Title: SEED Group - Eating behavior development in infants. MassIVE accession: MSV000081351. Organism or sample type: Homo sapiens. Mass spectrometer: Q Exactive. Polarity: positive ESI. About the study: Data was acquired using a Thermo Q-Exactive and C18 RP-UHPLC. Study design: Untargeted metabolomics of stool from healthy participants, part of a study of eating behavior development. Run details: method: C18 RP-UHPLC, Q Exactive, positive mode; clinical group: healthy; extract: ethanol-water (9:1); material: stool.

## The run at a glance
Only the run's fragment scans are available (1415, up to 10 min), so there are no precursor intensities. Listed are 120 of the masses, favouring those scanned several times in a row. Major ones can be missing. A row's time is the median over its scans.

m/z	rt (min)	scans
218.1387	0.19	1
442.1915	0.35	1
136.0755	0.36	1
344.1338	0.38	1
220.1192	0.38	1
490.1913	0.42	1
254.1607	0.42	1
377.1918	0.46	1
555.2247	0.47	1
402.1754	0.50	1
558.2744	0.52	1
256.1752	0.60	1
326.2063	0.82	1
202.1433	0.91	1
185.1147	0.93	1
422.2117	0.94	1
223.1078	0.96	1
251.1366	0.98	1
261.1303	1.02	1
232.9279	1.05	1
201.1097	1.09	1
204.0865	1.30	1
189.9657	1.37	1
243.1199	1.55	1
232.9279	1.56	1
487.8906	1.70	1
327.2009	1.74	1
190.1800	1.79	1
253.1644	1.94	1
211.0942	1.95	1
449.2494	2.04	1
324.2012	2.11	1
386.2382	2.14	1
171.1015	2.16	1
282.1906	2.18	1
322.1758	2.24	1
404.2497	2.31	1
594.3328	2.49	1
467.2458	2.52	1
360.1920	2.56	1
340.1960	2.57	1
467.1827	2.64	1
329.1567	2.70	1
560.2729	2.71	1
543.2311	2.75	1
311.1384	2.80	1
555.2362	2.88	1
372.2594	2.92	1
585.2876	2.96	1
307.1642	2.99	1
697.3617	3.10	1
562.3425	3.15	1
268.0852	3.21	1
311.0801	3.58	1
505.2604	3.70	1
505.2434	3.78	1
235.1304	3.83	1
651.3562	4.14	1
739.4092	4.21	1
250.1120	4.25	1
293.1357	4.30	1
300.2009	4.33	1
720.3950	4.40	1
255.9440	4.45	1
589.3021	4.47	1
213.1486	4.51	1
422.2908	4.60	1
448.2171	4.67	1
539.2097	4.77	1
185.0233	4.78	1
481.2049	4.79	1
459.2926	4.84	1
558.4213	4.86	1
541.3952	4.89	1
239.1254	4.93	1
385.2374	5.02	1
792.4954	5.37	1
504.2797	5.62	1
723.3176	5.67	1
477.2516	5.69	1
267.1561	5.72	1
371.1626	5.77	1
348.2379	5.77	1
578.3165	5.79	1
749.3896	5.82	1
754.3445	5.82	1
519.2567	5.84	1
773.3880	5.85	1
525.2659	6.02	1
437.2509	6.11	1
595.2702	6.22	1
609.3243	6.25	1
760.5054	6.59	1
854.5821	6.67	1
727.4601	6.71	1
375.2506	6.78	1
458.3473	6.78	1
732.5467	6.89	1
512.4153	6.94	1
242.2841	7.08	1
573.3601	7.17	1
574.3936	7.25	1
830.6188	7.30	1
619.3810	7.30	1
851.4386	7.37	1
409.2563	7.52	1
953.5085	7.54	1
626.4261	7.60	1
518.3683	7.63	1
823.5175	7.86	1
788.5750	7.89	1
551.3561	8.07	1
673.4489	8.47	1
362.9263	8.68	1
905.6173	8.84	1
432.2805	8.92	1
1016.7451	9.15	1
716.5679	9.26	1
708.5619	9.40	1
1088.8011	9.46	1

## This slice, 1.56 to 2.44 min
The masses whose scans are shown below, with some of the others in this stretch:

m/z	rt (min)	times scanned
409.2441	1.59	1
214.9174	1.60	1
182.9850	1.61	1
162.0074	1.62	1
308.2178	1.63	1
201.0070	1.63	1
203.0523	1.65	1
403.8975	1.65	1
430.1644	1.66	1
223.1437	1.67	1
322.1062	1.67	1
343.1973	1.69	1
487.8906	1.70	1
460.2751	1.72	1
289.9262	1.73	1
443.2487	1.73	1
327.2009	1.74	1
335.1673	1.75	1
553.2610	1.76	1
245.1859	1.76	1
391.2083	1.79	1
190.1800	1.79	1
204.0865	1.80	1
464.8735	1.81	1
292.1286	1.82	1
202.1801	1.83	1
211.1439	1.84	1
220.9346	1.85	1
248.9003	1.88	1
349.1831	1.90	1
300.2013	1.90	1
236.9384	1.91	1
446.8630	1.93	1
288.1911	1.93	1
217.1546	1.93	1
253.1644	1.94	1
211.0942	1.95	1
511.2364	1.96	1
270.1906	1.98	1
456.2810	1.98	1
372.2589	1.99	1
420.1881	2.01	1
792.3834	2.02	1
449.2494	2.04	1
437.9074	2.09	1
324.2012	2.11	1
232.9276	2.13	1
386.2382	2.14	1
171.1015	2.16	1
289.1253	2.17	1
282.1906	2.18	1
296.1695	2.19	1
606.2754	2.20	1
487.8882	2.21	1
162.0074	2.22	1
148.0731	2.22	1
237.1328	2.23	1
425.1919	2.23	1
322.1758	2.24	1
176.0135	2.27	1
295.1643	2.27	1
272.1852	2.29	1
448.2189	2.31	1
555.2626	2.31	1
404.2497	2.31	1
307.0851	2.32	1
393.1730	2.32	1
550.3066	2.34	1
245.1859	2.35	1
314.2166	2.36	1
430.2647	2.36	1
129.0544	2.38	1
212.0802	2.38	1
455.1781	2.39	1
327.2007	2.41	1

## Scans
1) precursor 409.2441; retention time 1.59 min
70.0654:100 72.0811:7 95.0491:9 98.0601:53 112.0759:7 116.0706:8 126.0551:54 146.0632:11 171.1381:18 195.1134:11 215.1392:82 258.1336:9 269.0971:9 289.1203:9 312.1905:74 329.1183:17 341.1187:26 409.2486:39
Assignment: Likely formula C20H32N4O5 ([M+H]+, ion C20H33N4O5+). Confidence 0.96. Class: Polypeptides.
Peak formulas, by exact mass:
m/z 409.2486 C20H33N4O5+ precursor
m/z 258.1336 C12H20NO5+
m/z 215.1392 C10H19N2O3+
m/z 195.1134 C10H15N2O2+
m/z 171.1381 C10H19O2+
m/z 126.0551 C6H8NO2+
m/z 116.0706 C5H10NO2+
m/z 112.0759 C6H10NO+
m/z 98.0601 C5H8NO+
m/z 95.0491 C6H7O+
m/z 72.0811 C4H10N+
m/z 70.0654 C4H8N+
Structure candidates for C20H32N4O5 [M+H]+, most likely first:
CC(C)C(NC(=O)C1CCCN1C(=O)C1CCCN1C(=O)C1CCCN1)C(=O)O (in silico): 22%
not listed: 78%

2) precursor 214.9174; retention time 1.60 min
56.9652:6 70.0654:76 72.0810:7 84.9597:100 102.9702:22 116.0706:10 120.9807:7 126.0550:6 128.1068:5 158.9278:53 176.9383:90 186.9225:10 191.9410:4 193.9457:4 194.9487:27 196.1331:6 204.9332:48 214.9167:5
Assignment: Likely inorganic or metal-containing ion. Confidence 0.80.

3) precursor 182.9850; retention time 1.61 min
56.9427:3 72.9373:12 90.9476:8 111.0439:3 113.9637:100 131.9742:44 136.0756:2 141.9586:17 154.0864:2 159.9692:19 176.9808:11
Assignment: Likely inorganic or metal-containing ion. Confidence 0.80.

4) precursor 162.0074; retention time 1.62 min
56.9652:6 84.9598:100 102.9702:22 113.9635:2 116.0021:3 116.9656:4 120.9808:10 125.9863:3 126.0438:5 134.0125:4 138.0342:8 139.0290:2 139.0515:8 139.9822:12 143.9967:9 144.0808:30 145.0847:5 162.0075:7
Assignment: Likely metal adduct ion. Confidence 0.64.

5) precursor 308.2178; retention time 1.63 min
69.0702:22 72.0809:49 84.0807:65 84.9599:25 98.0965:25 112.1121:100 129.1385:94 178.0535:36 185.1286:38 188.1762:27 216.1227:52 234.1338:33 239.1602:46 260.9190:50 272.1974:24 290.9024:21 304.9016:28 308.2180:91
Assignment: Best ion formula, uncertain: C13H30N3O5+. Confidence 0.53.
Peak formulas, by exact mass:
m/z 308.2180 C13H30N3O5+ precursor
m/z 272.1974 C13H26N3O3+ (loss of 2 H2O)
m/z 239.1602 C9H23N2O5+ (loss of C4H7N)
m/z 234.1338 C10H20NO5+ (loss of C3H10N2)
m/z 216.1227 C10H18NO4+
m/z 188.1762 C9H22N3O+
m/z 129.1385 C7H17N2+
m/z 112.1121 C7H14N+
m/z 98.0965 C6H12N+
m/z 84.0807 C5H10N+
m/z 72.0809 C4H10N+
m/z 69.0702 C5H9+

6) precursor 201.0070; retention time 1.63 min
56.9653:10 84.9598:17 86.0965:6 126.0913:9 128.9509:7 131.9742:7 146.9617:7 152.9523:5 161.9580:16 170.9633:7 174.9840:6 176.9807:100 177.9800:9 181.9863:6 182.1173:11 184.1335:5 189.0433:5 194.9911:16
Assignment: Likely inorganic or metal-containing ion. Confidence 0.80.

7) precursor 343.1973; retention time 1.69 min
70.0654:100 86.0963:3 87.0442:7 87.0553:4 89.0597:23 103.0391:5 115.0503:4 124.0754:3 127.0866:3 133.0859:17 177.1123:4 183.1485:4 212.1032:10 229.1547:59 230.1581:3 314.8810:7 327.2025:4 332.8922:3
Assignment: Likely formula C15H26N4O5 ([M+H]+, ion C15H27N4O5+). Confidence 0.95. Class: Polypeptides.
Peak formulas, by exact mass:
m/z 229.1547 C11H21N2O3+
m/z 212.1032 C9H14N3O3+
m/z 177.1123 C8H17O4+
m/z 115.0503 C4H7N2O2+
m/z 103.0391 C4H7O3+
m/z 89.0597 C4H9O2+
m/z 87.0553 C3H7N2O+
m/z 87.0442 C4H7O2+
m/z 70.0654 C4H8N+

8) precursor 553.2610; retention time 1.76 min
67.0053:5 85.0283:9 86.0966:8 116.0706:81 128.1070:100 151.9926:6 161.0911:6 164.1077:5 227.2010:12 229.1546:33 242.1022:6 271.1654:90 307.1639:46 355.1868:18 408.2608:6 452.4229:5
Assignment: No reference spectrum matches. No confident formula. Neutral losses: C12H20O10 to 229.1546. Small ions: 128.1070 C7H14NO+, 116.0706 C5H10NO2+, 86.0966 C5H12N+, 85.0283 C4H5O2+.

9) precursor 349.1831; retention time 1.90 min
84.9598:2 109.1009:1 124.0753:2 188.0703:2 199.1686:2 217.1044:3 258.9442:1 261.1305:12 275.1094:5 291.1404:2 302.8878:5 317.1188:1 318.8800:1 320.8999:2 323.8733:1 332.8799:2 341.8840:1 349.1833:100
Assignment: Likely formula C14H30O8 ([M+Na]+, ion C14H30NaO8+). Confidence 0.95.
Peak formulas, by exact mass:
m/z 349.1833 C14H30NaO8+ precursor
m/z 291.1404 C11H24NaO7+ (loss of C3H6O)
m/z 275.1094 C10H20NaO7+ (loss of C4H10O)
m/z 261.1305 C10H22NaO6+ (loss of C4H8O2)
m/z 217.1044 C8H18NaO5+
m/z 199.1686 C12H23O2+
m/z 109.1009 C8H13+

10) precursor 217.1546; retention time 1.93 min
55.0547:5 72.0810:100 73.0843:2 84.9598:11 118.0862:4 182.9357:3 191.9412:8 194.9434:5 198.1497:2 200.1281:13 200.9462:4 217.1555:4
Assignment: Likely formula C10H20N2O3 ([M+H]+, ion C10H21N2O3+). Confidence 0.98. Class: Carboxylic acids and derivatives.
Peak formulas, by exact mass:
m/z 217.1555 C10H21N2O3+ precursor
m/z 200.1281 C10H18NO3+ (loss of NH3)
m/z 72.0810 C4H10N+
m/z 55.0547 C4H7+

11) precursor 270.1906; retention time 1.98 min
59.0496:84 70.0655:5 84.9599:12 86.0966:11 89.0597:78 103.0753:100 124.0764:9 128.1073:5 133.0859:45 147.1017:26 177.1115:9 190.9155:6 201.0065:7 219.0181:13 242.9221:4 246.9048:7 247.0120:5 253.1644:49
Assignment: 2,5,8,11,14-Pentaoxahexadecan-16-ol, COCCOCCOCCOCCOCCO; C11H24O6, [M+NH4]+. No standard was run. Confidence 0.91. Class: Organooxygen compounds.
Peak formulas, by exact mass:
m/z 253.1644 C11H25O6+ (loss of NH3)
m/z 177.1115 C8H17O4+
m/z 147.1017 C7H15O3+ (piece *CCOCCOCCOC)
m/z 103.0753 C5H11O2+ (piece *CCOCCOC)
m/z 89.0597 C4H9O2+
m/z 59.0496 C3H7O+
Structure candidates for C11H24O6 [M+NH4]+, most likely first:
2,5,8,11,14-Pentaoxahexadecan-16-ol, COCCOCCOCCOCCOCCO: 91%
not listed: 9%

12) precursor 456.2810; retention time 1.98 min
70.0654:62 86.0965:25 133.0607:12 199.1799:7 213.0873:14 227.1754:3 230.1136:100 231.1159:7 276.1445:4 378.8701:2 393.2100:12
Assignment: Likely formula C21H37N5O6 ([M+H]+, ion C21H38N5O6+). Confidence 0.98. Class: Polypeptides.
Peak formulas, by exact mass:
m/z 230.1136 C9H16N3O4+
m/z 213.0873 C9H13N2O4+
m/z 199.1799 C11H23N2O+
m/z 133.0607 C4H9N2O3+
m/z 86.0965 C5H12N+
m/z 70.0654 C4H8N+

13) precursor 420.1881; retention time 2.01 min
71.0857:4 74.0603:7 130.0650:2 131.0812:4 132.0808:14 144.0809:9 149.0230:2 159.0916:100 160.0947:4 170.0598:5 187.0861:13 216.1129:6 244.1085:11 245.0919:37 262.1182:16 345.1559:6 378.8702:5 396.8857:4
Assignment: Likely formula C19H25N5O6 ([M+H]+, ion C19H26N5O6+). Confidence 0.99. Class: Polypeptides.
Peak formulas, by exact mass:
m/z 345.1559 C17H21N4O4+ (loss of C2H5NO2)
m/z 262.1182 C13H16N3O3+
m/z 245.0919 C13H13N2O3+
m/z 244.1085 C13H14N3O2+
m/z 216.1129 C12H14N3O+
m/z 187.0861 C11H11N2O+
m/z 170.0598 C11H8NO+
m/z 159.0916 C10H11N2+
m/z 144.0809 C10H10N+
m/z 132.0808 C9H10N+
m/z 131.0812 C5H11N2O2+
m/z 74.0603 C3H8NO+
Structure candidates for C19H25N5O6 [M+H]+, most likely first:
CC(O)C(N)C(=O)NCC(=O)NC(Cc1c[nH]c2ccccc12)C(=O)NCC(=O)O (in silico): 8%
CC(O)C(NC(=O)CN)C(=O)NC(Cc1c[nH]c2ccccc12)C(=O)NCC(=O)O (in silico): 3%
not listed: 89%

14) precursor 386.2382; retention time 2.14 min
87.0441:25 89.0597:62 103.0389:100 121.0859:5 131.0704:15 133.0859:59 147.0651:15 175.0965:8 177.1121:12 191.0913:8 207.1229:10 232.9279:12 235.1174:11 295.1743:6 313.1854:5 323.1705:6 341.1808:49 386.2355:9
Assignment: Likely formula C16H32O9 ([M+NH4]+, ion C16H36NO9+). Confidence 0.97.
Peak formulas, by exact mass:
m/z 386.2355 C16H36NO9+ precursor
m/z 341.1808 C14H29O9+ (loss of C2H7N)
m/z 323.1705 C14H27O8+
m/z 313.1854 C13H29O8+ (loss of C3H7NO)
m/z 295.1743 C13H27O7+ (loss of C3H9NO2)
m/z 207.1229 C9H19O5+
m/z 191.0913 C8H15O5+
m/z 177.1121 C8H17O4+
m/z 175.0965 C8H15O4+
m/z 147.0651 C6H11O4+
m/z 131.0704 C6H11O3+
m/z 121.0859 C5H13O3+
m/z 103.0389 C4H7O3+
m/z 89.0597 C4H9O2+
m/z 87.0441 C4H7O2+
Structure candidates for C16H32O9 [M+NH4]+, most likely first:
CCOC(=O)COCCOCCOCCOCCOCCOCCO: 14%
not listed: 86%

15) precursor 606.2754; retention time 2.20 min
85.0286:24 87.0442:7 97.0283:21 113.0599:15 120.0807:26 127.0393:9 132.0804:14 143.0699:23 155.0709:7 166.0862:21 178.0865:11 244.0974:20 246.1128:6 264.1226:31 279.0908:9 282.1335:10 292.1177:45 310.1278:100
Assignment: The ion is best explained as C27H44NO14+.
Peak formulas, by exact mass:
m/z 310.1278 C15H20NO6+
m/z 292.1177 C15H18NO5+
m/z 282.1335 C14H20NO5+
m/z 264.1226 C14H18NO4+
m/z 246.1128 C14H16NO3+
m/z 244.0974 C14H14NO3+
m/z 178.0865 C10H12NO2+
m/z 166.0862 C9H12NO2+
m/z 155.0709 C8H11O3+
m/z 143.0699 C7H11O3+
m/z 127.0393 C6H7O3+
m/z 113.0599 C6H9O2+
m/z 97.0283 C5H5O2+
m/z 87.0442 C4H7O2+
m/z 85.0286 C4H5O2+

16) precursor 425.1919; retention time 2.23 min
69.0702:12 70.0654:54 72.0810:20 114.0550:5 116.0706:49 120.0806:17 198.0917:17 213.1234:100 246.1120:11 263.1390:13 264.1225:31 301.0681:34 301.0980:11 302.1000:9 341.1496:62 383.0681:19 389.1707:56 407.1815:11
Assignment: Likely formula C20H28N2O8 ([M+H]+, ion C20H29N2O8+). Confidence 0.95. Class: Carboxylic acids and derivatives.
Peak formulas, by exact mass:
m/z 407.1815 C20H27N2O7+ (loss of H2O)
m/z 389.1707 C20H25N2O6+ (loss of 2 H2O)
m/z 341.1496 C19H21N2O4+
m/z 264.1225 C14H18NO4+
m/z 263.1390 C14H19N2O3+
m/z 246.1120 C14H16NO3+
m/z 213.1234 C10H17N2O3+
m/z 198.0917 C13H12NO+
m/z 120.0806 C8H10N+
m/z 116.0706 C5H10NO2+
m/z 114.0550 C5H8NO2+
m/z 72.0810 C4H10N+
m/z 70.0654 C4H8N+
m/z 69.0702 C5H9+
Structure candidates for C20H28N2O8 [M+H]+, most likely first:
O=C(CNC(Cc1ccccc1)C(=O)N1CCCC1C(=O)O)C(O)C(O)C(O)CO (in silico): 9%
O=C(O)C1CCCN1C(=O)C(Cc1ccccc1)NCC1(O)OC(CO)C(O)C1O (in silico): 3%
not listed: 88%

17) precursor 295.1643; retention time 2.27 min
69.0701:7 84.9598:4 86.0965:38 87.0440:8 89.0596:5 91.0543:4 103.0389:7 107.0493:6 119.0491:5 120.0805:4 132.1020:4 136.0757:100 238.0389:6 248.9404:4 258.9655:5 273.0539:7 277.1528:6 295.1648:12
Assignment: Likely formula C15H22N2O4 ([M+H]+, ion C15H23N2O4+). Confidence 0.90. Class: Carboxylic acids and derivatives.
Peak formulas, by exact mass:
m/z 295.1648 C15H23N2O4+ precursor
m/z 136.0757 C8H10NO+
m/z 119.0491 C8H7O+
m/z 107.0493 C7H7O+
m/z 103.0389 C4H7O3+
m/z 87.0440 C4H7O2+
m/z 86.0965 C5H12N+
m/z 69.0701 C5H9+

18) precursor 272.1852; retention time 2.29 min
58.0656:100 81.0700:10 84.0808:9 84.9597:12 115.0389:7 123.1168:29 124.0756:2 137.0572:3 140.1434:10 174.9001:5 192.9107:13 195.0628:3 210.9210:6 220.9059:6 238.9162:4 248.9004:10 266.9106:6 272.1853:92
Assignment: Likely formula C14H25NO4 ([M+H]+, ion C14H26NO4+). Confidence 0.98.
Peak formulas, by exact mass:
m/z 272.1853 C14H26NO4+ precursor
m/z 140.1434 C9H18N+
m/z 123.1168 C9H15+
m/z 115.0389 C5H7O3+
m/z 84.0808 C5H10N+
m/z 81.0700 C6H9+
m/z 58.0656 C3H8N+

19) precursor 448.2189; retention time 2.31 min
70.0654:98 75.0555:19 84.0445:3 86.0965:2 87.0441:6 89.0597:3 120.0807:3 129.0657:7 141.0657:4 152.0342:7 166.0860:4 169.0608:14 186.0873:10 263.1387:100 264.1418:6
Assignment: Likely formula C21H29N5O6 ([M+H]+, ion C21H30N5O6+). Confidence 0.96. Class: Polypeptides.
Peak formulas, by exact mass:
m/z 263.1387 C14H19N2O3+
m/z 186.0873 C7H12N3O3+
m/z 169.0608 C7H9N2O3+
m/z 152.0342 C7H6NO3+
m/z 129.0657 C5H9N2O2+
m/z 87.0441 C4H7O2+
m/z 75.0555 C2H7N2O+
m/z 70.0654 C4H8N+
Structure candidates for C21H29N5O6 [M+H]+, most likely first:
CC(NC(=O)C(N)CC(N)=O)C(=O)N1CCCC1C(=O)NC(Cc1ccccc1)C(=O)O (in silico): 13%
NCC(=O)NC(CCC(N)=O)C(=O)N1CCCC1C(=O)NC(Cc1ccccc1)C(=O)O: 10%
not listed: 77%

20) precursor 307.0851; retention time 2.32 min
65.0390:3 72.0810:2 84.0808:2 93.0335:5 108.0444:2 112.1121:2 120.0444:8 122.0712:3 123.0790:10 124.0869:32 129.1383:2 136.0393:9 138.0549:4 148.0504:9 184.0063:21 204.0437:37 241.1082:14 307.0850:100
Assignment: Likely Cc1cc(C)nc(NS(=O)(=O)c2ccc(NC=O)cc2)n1 (C13H14N4O3S, [M+H]+). Confidence 0.73. Class: Benzene and substituted derivatives.
Peak formulas, by exact mass:
m/z 307.0850 C13H15N4O3S+ precursor
m/z 241.1082 C13H13N4O+ (loss of H2O2S)
m/z 204.0437 C6H10N3O3S+
m/z 184.0063 C7H6NO3S+ (piece *S(=O)(=O)c1ccc(NC=O)cc1)
m/z 148.0504 C7H6N3O+
m/z 138.0549 C7H8NO2+
m/z 136.0393 C7H6NO2+
m/z 124.0869 C6H10N3+ (piece *Nc1nc(C)cc(C)n1)
m/z 123.0790 C6H9N3+•
m/z 122.0712 C6H8N3+ (piece *Nc1nc(C)cc(C)n1)
m/z 120.0444 C7H6NO+ (piece *c1ccc(NC=O)cc1)
m/z 108.0444 C6H6NO+
m/z 93.0335 C6H5O+
m/z 84.0808 C5H10N+
m/z 72.0810 C4H10N+
m/z 65.0390 C5H5+
Structure candidates for C13H14N4O3S [M+H]+, most likely first:
Cc1cc(C)nc(NS(=O)(=O)c2ccc(NC=O)cc2)n1: 73%
not listed: 27%

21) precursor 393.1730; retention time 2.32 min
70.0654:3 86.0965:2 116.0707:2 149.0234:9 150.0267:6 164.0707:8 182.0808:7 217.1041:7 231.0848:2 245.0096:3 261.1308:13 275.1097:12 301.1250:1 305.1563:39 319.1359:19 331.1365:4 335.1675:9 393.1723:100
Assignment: Best ion formula, uncertain: C15H30NaO10+. Confidence 0.63.
Peak formulas, by exact mass:
m/z 393.1723 C15H30NaO10+ precursor
m/z 335.1675 C13H28NaO8+ (loss of C2H2O2)
m/z 331.1365 C13H24NaO8+ (loss of C2H6O2)
m/z 319.1359 C12H24NaO8+ (loss of C3H6O2)
m/z 305.1563 C12H26NaO7+ (loss of C3H4O3)
m/z 275.1097 C10H20NaO7+
m/z 261.1308 C10H22NaO6+
m/z 231.0848 C8H16NaO6+
m/z 217.1041 C8H18NaO5+
m/z 149.0234 C8H5O3+

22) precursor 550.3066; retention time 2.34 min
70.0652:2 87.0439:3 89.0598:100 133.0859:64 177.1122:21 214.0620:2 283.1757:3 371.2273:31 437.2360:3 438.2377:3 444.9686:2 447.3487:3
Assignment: Likely formula C22H44O14 ([M+NH4]+, ion C22H48NO14+). Confidence 0.99. Class: Organooxygen compounds.
Peak formulas, by exact mass:
m/z 371.2273 C16H35O9+
m/z 177.1122 C8H17O4+
m/z 89.0598 C4H9O2+
Structure candidates for C22H44O14 [M+NH4]+, most likely first:
OCCOCCOCCOCCOCCOCCOCCOCCOC1OC(CO)C(O)C(O)C1O (in silico): 20%
not listed: 80%

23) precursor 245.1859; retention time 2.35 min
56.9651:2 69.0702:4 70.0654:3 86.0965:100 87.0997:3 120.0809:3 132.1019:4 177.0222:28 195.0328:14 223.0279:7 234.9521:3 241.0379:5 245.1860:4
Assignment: [M+H]+ of C12H24N2O3; a weak lead is Leucylleucine, CC(C)CC(N)C(=O)NC(CC(C)C)C(=O)O or something close to it. Confidence 0.52. Class: Carboxylic acids and derivatives.
Peak formulas, by exact mass:
m/z 245.1860 C12H25N2O3+ precursor
m/z 86.0965 C5H12N+
m/z 69.0702 C5H9+

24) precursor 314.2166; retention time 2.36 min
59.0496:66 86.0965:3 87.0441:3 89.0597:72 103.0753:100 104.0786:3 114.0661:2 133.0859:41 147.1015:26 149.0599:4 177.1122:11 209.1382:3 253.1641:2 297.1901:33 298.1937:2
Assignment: Likely hexaethylene glycol monomethyl ether, COCCOCCOCCOCCOCCOCCO (C13H28O7, [M+NH4]+). Confidence 0.78. Class: Organooxygen compounds.
Peak formulas, by exact mass:
m/z 297.1901 C13H29O7+ (loss of NH3)
m/z 149.0599 C9H9O2+
m/z 147.1015 C7H15O3+ (piece *CCOCCOCCOC)
m/z 103.0753 C5H11O2+ (piece *CCOCCOC)
m/z 89.0597 C4H9O2+
m/z 59.0496 C3H7O+
Structure candidates for C13H28O7 [M+NH4]+, most likely first:
hexaethylene glycol monomethyl ether, COCCOCCOCCOCCOCCOCCO: 78%
not listed: 22%

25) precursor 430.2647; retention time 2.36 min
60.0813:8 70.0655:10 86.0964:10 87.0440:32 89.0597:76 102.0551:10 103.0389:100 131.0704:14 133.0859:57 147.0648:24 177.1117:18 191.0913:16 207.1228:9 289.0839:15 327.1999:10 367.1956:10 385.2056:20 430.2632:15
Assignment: Likely formula C18H36O10 ([M+NH4]+, ion C18H40NO10+). Confidence 0.91.
Peak formulas, by exact mass:
m/z 430.2632 C18H40NO10+ precursor
m/z 385.2056 C16H33O10+ (loss of C2H7N)
m/z 367.1956 C16H31O9+
m/z 207.1228 C9H19O5+
m/z 191.0913 C8H15O5+
m/z 177.1117 C8H17O4+
m/z 147.0648 C6H11O4+
m/z 131.0704 C6H11O3+
m/z 103.0389 C4H7O3+
m/z 89.0597 C4H9O2+
m/z 87.0440 C4H7O2+
Structure candidates for C18H36O10 [M+NH4]+, most likely first:
CCOC(=O)COCCOCCOCCOCCOCCOCCOCCO: 35%
COC(=O)CCOCCOCCOCCOCCOCCOCCOCCO: 13%
not listed: 52%

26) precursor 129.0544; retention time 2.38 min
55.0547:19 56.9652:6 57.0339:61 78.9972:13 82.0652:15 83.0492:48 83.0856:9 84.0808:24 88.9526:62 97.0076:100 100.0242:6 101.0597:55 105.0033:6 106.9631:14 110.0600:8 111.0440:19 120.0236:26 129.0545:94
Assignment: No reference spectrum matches. No confident formula. Neutral losses: H2O to 111.0440, CO to 101.0597, CH2O2 to 83.0492, C2H2O3 to 55.0547. Small ions: 111.0440 C6H7O2+, 101.0597 C5H9O2+, 83.0492 C5H7O+, 57.0339 C3H5O+, 55.0547 C4H7+.

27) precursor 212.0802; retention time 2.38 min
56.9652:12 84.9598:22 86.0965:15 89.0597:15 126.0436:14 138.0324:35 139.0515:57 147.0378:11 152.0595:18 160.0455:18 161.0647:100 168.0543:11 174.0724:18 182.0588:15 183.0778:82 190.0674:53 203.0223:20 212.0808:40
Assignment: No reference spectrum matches. No confident formula. Neutral losses: C2H4O2 to 152.0595. Small ions: 89.0597 C4H9O2+.

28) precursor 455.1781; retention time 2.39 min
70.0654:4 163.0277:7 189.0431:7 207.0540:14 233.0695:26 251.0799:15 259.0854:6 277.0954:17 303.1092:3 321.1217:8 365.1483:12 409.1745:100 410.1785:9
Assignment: Likely metal adduct ion. Confidence 0.56.

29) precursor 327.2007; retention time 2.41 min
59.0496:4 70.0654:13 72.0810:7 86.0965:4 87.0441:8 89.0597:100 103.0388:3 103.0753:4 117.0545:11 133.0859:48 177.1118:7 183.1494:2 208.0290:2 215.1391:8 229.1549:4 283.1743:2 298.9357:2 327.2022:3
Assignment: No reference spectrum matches. No confident formula. Small ions: 117.0545 C5H9O3+, 89.0597 C4H9O2+, 87.0441 C4H7O2+, 72.0810 C4H10N+, 70.0654 C4H8N+. Often a marker: 89.0597 (polyethylene glycol unit); isomers are possible.

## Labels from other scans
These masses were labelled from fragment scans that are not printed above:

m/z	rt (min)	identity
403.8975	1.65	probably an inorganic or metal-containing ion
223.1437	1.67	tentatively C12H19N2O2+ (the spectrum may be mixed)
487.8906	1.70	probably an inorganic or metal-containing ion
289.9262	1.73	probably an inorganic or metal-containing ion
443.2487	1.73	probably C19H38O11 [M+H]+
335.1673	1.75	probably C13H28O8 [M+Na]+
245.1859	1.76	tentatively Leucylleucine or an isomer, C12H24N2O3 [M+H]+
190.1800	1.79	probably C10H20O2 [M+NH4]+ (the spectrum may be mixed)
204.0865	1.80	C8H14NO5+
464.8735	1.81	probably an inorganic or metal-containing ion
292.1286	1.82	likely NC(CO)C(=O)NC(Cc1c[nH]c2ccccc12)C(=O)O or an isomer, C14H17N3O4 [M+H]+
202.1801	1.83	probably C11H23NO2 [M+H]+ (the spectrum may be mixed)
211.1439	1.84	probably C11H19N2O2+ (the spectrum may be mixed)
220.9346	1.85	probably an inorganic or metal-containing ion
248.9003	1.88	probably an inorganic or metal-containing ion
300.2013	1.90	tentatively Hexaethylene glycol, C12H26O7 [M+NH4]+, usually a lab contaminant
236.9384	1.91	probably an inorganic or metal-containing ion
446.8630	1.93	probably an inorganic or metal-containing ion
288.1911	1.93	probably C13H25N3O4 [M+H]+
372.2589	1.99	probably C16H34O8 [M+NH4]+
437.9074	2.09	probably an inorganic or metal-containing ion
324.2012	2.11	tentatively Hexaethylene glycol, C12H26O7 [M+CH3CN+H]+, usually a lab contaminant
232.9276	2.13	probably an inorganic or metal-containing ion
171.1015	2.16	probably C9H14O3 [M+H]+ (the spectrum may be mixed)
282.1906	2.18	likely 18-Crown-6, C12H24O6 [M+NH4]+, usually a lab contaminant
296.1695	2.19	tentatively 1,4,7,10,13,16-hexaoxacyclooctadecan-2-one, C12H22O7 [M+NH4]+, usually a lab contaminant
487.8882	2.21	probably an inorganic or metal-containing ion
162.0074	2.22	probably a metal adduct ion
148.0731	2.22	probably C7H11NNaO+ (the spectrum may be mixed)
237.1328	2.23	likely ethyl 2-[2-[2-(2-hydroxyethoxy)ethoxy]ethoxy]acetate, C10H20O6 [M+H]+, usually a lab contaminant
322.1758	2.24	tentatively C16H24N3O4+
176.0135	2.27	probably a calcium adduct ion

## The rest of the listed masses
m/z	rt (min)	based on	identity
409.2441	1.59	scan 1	probably C20H32N4O5 [M+H]+
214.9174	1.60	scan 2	probably an inorganic or metal-containing ion
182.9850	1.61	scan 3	probably an inorganic or metal-containing ion
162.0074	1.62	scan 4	probably a metal adduct ion
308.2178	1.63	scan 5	tentatively C13H30N3O5+
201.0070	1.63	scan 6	probably an inorganic or metal-containing ion
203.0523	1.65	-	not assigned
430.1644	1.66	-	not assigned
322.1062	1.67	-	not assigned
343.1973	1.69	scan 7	probably C15H26N4O5 [M+H]+
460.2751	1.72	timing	probably [M+NH4]+ of the molecule that gives 443.2487 (C19H38O11)
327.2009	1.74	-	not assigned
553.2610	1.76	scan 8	not assigned
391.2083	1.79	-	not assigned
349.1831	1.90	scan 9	probably C14H30O8 [M+Na]+
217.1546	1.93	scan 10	probably C10H20N2O3 [M+H]+
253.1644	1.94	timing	probably [M+H]+ of the molecule that gives 270.1906 (2,5,8,11,14-Pentaoxahexadecan-16-ol), usually a lab contaminant
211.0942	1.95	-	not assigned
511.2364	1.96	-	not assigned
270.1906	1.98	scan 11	2,5,8,11,14-Pentaoxahexadecan-16-ol, C11H24O6 [M+NH4]+, usually a lab contaminant
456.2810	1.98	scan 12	probably C21H37N5O6 [M+H]+
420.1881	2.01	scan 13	probably C19H25N5O6 [M+H]+
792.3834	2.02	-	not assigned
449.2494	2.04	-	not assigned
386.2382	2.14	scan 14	probably C16H32O9 [M+NH4]+
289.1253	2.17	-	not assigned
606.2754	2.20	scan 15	C27H44NO14+
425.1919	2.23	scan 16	probably C20H28N2O8 [M+H]+
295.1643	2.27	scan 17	probably C15H22N2O4 [M+H]+
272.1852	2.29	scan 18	probably C14H25NO4 [M+H]+
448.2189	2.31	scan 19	probably C21H29N5O6 [M+H]+
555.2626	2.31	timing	probably [M+Na]+ of the molecule that gives 550.3066 (C22H44O14)
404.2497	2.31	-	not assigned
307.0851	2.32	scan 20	likely Cc1cc(C)nc(NS(=O)(=O)c2ccc(NC=O)cc2)n1, C13H14N4O3S [M+H]+
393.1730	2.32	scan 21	tentatively C15H30NaO10+
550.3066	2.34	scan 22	probably C22H44O14 [M+NH4]+
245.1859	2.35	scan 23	tentatively Leucylleucine or an isomer, C12H24N2O3 [M+H]+
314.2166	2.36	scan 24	likely hexaethylene glycol monomethyl ether, C13H28O7 [M+NH4]+, usually a lab contaminant
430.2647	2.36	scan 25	probably C18H36O10 [M+NH4]+
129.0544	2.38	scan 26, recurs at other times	not assigned (perhaps background, or a peak's tail)
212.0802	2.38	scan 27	not assigned
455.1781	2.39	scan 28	probably a metal adduct ion
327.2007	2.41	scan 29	not assigned

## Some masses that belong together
- At 1.73 min, 2 masses probably come from one molecule, C19H38O11: 443.2487 [M+H]+ and 460.2751 [M+NH4]+.
- At 1.98 min, 2 masses probably come from one molecule, 2,5,8,11,14-Pentaoxahexadecan-16-ol (C11H24O6), usually a lab contaminant: 270.1906 [M+NH4]+ and 253.1644 [M+H]+.
- At 2.34 min, 2 masses probably come from one molecule, C22H44O14: 550.3066 [M+NH4]+ and 555.2626 [M+Na]+.